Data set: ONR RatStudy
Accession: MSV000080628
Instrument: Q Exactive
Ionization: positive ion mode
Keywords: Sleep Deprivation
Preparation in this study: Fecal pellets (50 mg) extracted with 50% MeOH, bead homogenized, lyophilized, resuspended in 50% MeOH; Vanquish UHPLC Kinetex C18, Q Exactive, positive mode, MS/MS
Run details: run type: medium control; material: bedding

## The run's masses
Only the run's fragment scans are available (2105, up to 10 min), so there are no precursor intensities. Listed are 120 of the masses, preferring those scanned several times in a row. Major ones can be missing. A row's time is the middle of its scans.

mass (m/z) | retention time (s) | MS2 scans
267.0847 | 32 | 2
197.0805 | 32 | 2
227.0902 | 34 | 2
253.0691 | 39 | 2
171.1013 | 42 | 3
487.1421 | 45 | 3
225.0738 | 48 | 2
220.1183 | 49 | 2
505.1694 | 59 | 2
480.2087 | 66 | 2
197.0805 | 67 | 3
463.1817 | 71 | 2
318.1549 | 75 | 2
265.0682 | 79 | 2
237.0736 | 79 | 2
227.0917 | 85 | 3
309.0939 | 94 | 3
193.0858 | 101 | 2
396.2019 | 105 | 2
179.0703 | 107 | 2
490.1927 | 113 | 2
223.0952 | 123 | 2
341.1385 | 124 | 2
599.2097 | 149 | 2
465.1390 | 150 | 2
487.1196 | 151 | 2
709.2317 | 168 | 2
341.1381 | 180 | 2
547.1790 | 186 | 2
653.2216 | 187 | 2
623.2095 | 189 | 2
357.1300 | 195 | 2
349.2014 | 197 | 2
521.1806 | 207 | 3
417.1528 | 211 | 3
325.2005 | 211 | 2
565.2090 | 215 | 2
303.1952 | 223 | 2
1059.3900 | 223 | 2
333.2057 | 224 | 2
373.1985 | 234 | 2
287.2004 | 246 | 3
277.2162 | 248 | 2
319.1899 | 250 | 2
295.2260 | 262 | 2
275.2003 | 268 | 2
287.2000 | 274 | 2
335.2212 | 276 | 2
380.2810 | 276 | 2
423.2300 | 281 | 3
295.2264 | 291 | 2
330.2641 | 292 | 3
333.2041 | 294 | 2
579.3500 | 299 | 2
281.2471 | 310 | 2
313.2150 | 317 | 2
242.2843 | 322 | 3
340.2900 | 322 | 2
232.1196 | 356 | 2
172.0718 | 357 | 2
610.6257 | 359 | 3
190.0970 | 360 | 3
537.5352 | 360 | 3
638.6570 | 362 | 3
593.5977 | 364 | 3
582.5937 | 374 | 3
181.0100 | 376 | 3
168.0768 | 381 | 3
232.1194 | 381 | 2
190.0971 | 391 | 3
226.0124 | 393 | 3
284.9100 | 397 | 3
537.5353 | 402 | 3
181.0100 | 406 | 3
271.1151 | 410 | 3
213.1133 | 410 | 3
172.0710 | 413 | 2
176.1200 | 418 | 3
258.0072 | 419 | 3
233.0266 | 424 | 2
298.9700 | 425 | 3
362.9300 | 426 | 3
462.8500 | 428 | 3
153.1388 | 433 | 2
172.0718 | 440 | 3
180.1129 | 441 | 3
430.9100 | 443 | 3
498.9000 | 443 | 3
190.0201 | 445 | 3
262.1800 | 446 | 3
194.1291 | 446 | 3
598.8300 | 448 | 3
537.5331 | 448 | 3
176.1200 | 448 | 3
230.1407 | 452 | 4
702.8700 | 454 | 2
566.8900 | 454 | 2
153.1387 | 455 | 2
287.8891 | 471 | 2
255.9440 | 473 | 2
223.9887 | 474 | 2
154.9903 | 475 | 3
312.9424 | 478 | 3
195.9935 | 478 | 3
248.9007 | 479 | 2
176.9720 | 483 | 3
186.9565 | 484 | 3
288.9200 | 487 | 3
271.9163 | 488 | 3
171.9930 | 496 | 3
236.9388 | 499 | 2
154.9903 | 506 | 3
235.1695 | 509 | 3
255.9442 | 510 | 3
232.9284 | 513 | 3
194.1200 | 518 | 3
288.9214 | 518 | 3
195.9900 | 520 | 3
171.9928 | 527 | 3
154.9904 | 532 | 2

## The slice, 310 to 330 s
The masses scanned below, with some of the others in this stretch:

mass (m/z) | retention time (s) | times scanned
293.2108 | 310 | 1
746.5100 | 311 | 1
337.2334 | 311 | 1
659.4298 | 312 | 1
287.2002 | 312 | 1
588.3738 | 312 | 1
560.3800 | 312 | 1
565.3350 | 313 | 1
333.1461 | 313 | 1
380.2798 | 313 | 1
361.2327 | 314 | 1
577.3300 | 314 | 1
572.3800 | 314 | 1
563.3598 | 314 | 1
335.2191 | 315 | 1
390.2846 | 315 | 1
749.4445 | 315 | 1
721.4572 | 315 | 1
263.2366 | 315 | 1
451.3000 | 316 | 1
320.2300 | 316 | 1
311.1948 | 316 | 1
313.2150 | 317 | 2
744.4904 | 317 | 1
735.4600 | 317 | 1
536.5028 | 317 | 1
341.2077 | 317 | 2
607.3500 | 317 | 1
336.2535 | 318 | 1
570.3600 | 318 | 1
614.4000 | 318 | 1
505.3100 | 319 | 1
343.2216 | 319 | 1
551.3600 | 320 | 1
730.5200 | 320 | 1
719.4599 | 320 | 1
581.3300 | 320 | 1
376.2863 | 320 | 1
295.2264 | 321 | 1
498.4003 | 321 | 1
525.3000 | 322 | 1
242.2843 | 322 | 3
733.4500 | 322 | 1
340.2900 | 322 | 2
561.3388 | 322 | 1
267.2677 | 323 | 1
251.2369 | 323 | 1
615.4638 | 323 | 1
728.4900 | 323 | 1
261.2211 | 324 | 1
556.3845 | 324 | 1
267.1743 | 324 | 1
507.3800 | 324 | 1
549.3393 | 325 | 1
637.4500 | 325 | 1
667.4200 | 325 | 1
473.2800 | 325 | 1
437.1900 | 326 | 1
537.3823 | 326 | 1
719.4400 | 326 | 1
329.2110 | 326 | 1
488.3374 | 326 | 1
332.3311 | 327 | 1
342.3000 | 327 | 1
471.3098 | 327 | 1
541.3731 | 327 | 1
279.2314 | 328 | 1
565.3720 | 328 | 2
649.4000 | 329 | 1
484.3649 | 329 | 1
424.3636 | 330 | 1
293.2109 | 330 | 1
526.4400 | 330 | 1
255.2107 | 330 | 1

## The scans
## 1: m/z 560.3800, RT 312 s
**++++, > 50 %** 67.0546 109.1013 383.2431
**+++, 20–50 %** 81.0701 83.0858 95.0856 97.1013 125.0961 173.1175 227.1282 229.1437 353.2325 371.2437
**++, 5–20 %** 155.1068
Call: Fragments: 383.2431 C21H35O6+, 371.2437 C20H35O6+, 229.1437 C12H21O4+, 173.1175 C9H17O3+, 109.1013 C8H13+, 67.0546 C5H7+. Tentative composition C29H54NO9+.

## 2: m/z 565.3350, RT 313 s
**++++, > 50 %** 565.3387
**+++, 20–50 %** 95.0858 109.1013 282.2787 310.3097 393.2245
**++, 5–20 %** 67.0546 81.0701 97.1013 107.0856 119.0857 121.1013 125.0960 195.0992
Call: Tentative composition C29H50NaO9+. Another ion of the same compound would help confirm this.

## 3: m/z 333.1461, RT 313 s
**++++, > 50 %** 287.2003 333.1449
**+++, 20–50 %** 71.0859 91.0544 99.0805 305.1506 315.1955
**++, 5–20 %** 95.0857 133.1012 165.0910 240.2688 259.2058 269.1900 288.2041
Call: Precursor loses CO to 305.1506. Composition C20H22NaO3+; not identified further. Another ion of the same compound would help confirm this.

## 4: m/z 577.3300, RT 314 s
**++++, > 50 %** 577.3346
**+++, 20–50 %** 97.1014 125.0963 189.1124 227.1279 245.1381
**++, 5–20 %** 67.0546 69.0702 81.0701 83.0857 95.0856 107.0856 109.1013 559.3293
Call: By mass alone: 109.1013 C8H13+, 97.1014 C7H13+, 95.0856 C7H11+, 81.0701 C6H9+, 67.0546 C5H7+. No confident formula. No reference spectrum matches.

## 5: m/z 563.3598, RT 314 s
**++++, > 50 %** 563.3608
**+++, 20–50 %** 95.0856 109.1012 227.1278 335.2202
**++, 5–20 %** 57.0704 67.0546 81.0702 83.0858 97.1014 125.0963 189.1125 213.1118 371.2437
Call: By mass alone: 109.1012 C8H13+, 97.1014 C7H13+, 95.0856 C7H11+, 83.0858 C6H11+, 81.0702 C6H9+. Formula candidates: C32H51O8+ 0.30. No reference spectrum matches.

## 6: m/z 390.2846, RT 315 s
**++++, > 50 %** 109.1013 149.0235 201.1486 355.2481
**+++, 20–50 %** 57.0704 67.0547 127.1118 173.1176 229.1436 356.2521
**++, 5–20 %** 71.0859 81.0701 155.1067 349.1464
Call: Precursor loses H2O + NH3 to 355.2481. Fragments: 355.2481 C20H35O5+, 201.1486 C11H21O3+, 109.1013 C8H13+. Tentative composition C20H40NO6+.

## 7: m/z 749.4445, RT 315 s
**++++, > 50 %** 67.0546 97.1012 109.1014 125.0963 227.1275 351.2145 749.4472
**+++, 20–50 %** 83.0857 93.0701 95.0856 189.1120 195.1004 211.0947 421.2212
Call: By mass alone: 109.1014 C8H13+, 97.1012 C7H13+, 95.0856 C7H11+, 83.0857 C6H11+, 67.0546 C5H7+. Formula candidates: C39H66NaO12+ 0.13. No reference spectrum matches.

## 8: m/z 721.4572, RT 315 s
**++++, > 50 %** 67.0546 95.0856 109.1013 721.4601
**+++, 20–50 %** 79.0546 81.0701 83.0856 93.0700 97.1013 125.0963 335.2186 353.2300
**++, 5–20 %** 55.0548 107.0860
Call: By mass alone: 109.1013 C8H13+, 95.0856 C7H11+, 93.0700 C7H9+, 81.0701 C6H9+, 67.0546 C5H7+. No confident formula. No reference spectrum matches.

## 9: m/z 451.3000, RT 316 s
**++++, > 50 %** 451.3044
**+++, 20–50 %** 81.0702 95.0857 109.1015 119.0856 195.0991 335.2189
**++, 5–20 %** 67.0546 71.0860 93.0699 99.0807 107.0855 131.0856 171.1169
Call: Fragment formulas: 335.2189 C18H32NaO4+, 119.0856 C9H11+, 109.1015 C8H13+, 95.0857 C7H11+. Tentative composition C24H44NaO6+.

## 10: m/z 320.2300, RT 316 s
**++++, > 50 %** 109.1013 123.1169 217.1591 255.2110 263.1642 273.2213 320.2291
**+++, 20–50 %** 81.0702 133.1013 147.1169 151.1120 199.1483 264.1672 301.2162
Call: Ion C20H31O3+, likely [M+H]+ of C20H30O3; structure open. What was isolated is the M+1 isotope of that ion.

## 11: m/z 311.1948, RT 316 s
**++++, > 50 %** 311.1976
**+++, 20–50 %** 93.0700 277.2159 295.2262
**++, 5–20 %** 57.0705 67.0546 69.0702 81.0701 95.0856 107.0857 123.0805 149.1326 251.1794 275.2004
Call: Tentative composition C16H27N2O4+. The call may need more than this one scan.

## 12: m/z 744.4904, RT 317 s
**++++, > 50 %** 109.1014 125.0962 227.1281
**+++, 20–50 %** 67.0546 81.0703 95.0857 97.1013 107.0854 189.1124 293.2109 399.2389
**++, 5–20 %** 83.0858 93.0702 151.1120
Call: By mass alone: 109.1014 C8H13+, 107.0854 C8H11+, 97.1013 C7H13+, 95.0857 C7H11+, 67.0546 C5H7+. Formula candidates: C39H70NO12+ 0.21. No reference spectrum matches.

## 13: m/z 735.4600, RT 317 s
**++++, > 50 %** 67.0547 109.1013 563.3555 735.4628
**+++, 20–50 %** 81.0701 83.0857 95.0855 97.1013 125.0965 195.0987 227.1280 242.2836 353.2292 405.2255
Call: By mass alone: 125.0965 C8H13O+, 109.1013 C8H13+, 95.0855 C7H11+, 81.0701 C6H9+, 67.0547 C5H7+. No confident formula. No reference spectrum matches.

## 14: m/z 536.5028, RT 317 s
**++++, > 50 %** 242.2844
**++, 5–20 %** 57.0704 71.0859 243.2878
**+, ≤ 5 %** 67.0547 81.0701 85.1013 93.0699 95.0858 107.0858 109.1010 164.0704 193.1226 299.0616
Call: Formula candidates: C34H66NO3+ 0.58. If right, neutral C34H65NO3, [M+H]+. Assuming C34H66NO3+: fragment formulas: 242.2844 C16H36N+, 57.0704 C4H9+. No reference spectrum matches.

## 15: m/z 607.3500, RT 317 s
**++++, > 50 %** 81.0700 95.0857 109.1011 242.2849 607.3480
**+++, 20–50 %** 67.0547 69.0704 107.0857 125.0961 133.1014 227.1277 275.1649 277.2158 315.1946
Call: By mass alone: 109.1011 C8H13+, 107.0857 C8H11+, 95.0857 C7H11+, 81.0700 C6H9+, 67.0547 C5H7+. No confident formula. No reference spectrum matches.

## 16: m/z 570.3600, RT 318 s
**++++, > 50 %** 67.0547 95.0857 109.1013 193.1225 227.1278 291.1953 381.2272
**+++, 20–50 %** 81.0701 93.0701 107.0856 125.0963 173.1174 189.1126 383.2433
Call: Tentative composition C28H53NNaO9+. Another ion of the same compound would help confirm this.

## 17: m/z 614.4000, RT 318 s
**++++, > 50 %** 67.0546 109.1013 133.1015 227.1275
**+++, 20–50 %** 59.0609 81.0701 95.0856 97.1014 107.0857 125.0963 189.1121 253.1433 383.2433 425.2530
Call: By mass alone: 133.1015 C10H13+, 109.1013 C8H13+, 107.0857 C8H11+, 95.0856 C7H11+, 67.0546 C5H7+. No confident formula. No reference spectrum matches.

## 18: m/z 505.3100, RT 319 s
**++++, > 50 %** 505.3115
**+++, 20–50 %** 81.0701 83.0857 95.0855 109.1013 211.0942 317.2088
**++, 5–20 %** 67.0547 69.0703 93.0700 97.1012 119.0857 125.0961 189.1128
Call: Peaks explained: 317.2088 C18H30NaO3+, 211.0942 C9H16NaO4+, 109.1013 C8H13+. Ion C27H46NaO7+, likely [M+Na]+ of C27H46O7; structure open.

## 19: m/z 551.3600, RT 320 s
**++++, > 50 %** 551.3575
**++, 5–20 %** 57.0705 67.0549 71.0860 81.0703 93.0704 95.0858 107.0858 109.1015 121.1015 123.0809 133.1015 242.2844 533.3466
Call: By mass alone: 133.1015 C10H13+, 109.1015 C8H13+, 95.0858 C7H11+, 93.0704 C7H9+, 81.0703 C6H9+. Formula candidates: C32H47N4O4+ 0.26. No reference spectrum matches.

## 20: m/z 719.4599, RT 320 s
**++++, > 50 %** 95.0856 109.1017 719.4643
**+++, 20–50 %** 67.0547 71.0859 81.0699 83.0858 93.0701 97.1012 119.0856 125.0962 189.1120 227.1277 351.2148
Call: By mass alone: 109.1017 C8H13+, 97.1012 C7H13+, 95.0856 C7H11+, 81.0699 C6H9+, 67.0547 C5H7+. No confident formula. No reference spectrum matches.

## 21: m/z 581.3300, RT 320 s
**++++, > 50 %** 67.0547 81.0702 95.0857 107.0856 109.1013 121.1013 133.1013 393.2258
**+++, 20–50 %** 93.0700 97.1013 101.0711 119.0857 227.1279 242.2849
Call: By mass alone: 109.1013 C8H13+, 107.0856 C8H11+, 95.0857 C7H11+, 81.0702 C6H9+, 67.0547 C5H7+. No confident formula. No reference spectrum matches.

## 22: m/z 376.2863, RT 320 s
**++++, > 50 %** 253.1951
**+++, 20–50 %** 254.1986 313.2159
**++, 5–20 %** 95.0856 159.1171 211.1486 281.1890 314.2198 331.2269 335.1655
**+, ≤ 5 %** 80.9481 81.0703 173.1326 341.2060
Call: Fragment formulas: 331.2269 C21H31O3+, 313.2159 C21H29O2+, 281.1890 C20H25O+, 159.1171 C12H15+. Ion C23H38NO3+, likely [M+NH4]+ of C23H34O3; structure open. Some main peaks are unassigned, so the spectrum may be mixed.

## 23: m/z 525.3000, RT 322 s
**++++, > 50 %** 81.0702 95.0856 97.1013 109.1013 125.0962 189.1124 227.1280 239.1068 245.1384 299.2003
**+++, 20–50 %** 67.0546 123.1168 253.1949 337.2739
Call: Formula candidates: C27H45N2O6S+ 0.65; C28H46O7P+ 0.09. If right, neutral C27H44N2O6S, [M+H]+. Assuming C27H45N2O6S+: peaks explained: 245.1384 C12H21O5+, 227.1280 C12H19O4+, 125.0962 C8H13O+. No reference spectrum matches.

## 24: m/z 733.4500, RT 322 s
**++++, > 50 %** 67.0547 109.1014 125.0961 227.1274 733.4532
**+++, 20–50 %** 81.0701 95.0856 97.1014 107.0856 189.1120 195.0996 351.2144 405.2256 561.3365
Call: Peaks explained: 109.1014 C8H13+, 67.0547 C5H7+. Tentative composition C39H66NaO11+.

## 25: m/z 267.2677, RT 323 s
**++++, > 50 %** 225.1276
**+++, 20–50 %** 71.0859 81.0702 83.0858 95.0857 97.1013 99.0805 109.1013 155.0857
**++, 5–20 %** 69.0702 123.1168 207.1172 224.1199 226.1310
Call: Tentative composition C18H35O+. A better scan would help confirm this.

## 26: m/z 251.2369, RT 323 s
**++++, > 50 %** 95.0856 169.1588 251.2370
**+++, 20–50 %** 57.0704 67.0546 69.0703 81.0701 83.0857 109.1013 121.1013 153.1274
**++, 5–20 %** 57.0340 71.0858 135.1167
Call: Ion C17H31O+, likely [M+H]+ of C17H30O; structure open. Class: Organooxygen compounds.
Possible structures for C17H30O [M+H]+ (probability): CCCCCCCCC(=O)C=CC1CCCCC1 (in silico), p=11% | none of these, p=89%

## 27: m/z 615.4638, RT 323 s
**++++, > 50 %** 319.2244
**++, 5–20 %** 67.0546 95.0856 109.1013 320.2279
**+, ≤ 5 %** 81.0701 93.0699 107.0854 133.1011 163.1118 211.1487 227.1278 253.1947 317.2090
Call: By mass alone: 109.1013 C8H13+, 95.0856 C7H11+, 67.0546 C5H7+. No confident formula. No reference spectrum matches.

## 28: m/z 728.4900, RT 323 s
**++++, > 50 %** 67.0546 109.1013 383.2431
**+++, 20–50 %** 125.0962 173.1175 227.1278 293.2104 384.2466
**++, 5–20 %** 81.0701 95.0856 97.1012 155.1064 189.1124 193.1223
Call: By mass alone: 109.1013 C8H13+, 97.1012 C7H13+, 95.0856 C7H11+, 81.0701 C6H9+, 67.0546 C5H7+. Formula candidates: C46H66NO6+ 0.09. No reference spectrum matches.

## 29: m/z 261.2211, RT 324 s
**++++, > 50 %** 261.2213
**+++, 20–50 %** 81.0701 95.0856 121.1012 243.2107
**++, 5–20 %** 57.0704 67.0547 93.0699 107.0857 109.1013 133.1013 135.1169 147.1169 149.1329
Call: Fragments: 243.2107 C18H27+, 121.1012 C9H13+, 81.0701 C6H9+. Composition C18H29O+; not identified further. Class: Fatty Acyls.

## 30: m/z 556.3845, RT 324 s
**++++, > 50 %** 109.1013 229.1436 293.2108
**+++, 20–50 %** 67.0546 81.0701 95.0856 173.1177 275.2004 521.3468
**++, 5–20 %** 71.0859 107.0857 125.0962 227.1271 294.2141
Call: Precursor loses H2O + NH3 to 521.3468. Fragment formulas: 293.2108 C18H29O3+, 109.1013 C8H13+. Ion C30H54NO8+, likely [M+NH4]+ of C30H50O8; structure open.

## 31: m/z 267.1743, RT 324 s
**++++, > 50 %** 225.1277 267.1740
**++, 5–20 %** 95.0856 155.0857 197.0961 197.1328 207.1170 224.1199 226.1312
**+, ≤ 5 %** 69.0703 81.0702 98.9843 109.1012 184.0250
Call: Assigned ions: 225.1277 C16H17O+, 197.1328 C15H17+, 155.0857 C12H11+, 95.0856 C7H11+. Composition C19H23O+; not identified further.

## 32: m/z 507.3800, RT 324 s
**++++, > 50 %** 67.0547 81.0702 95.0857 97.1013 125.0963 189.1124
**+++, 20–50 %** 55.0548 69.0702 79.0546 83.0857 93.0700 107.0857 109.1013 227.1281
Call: By mass alone: 97.1013 C7H13+, 95.0857 C7H11+, 83.0857 C6H11+, 81.0702 C6H9+, 67.0547 C5H7+. Formula candidates: C29H51N2O5+ 0.40; C27H56O6P+ 0.27. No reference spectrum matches.

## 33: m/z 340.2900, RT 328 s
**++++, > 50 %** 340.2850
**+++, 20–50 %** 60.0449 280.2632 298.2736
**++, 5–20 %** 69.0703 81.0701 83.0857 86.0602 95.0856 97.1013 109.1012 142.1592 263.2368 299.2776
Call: By mass alone: 97.1013 C7H13+, 95.0856 C7H11+, 83.0857 C6H11+, 69.0703 C5H9+, 60.0449 C2H6NO+. No confident formula. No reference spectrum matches.

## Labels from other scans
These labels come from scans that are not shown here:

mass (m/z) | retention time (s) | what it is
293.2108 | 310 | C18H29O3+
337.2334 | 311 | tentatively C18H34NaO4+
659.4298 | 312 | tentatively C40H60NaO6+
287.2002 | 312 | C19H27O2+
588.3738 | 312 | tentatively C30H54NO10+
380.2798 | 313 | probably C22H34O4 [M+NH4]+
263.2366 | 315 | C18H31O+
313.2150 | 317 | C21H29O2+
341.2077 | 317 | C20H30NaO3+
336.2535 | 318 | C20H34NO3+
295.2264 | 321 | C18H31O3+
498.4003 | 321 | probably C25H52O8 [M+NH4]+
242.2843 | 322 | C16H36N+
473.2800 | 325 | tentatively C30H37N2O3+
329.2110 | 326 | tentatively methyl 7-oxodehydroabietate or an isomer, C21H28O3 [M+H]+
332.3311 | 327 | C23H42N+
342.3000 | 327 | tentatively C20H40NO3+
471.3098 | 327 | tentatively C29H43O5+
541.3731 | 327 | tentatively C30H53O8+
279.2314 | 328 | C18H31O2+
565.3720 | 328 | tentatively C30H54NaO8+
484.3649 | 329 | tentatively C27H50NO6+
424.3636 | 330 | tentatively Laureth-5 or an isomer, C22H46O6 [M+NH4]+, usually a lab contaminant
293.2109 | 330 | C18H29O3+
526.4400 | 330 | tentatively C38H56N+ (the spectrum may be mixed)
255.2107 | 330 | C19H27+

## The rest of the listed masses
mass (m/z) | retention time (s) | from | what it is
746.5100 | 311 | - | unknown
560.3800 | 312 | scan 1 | tentatively C29H54NO9+
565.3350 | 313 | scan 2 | tentatively C29H50NaO9+
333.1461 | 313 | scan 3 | probably C20H22NaO3+
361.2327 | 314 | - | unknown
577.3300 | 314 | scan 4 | unknown
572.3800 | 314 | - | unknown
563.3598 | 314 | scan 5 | unknown
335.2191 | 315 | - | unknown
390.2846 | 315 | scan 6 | tentatively C20H40NO6+
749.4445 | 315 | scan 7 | unknown
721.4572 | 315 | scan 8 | unknown
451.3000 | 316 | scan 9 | tentatively C24H44NaO6+
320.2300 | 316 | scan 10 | perhaps an isotope peak of C20H31O3+
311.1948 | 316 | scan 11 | tentatively C16H27N2O4+
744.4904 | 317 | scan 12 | unknown
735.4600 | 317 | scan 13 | unknown
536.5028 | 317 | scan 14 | unknown
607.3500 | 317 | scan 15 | unknown
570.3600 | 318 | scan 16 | tentatively C28H53NNaO9+
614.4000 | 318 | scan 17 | unknown
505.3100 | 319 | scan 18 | probably C27H46O7 [M+Na]+
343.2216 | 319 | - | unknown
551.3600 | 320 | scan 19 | unknown
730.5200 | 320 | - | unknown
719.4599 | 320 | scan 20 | unknown
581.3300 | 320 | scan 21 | unknown
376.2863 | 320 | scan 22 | probably C23H34O3 [M+NH4]+ (the spectrum may be mixed)
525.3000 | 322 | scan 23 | unknown
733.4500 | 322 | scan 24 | tentatively C39H66NaO11+
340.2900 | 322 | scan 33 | unknown
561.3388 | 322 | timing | probably [M+Na]+ of the molecule that gives 556.3845 (C30H50O8)
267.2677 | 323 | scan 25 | tentatively C18H35O+
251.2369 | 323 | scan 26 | probably C17H30O [M+H]+
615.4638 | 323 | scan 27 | unknown
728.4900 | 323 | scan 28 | unknown
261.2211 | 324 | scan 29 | C18H29O+
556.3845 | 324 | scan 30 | probably C30H50O8 [M+NH4]+
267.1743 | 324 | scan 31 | C19H23O+
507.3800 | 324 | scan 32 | unknown
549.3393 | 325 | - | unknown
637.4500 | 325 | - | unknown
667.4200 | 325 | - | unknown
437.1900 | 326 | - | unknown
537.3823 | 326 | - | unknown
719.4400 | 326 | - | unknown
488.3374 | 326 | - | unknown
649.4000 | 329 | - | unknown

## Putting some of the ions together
- At 324 s, 2 masses probably come from one molecule, C30H50O8: 556.3845 [M+NH4]+ and 561.3388 [M+Na]+.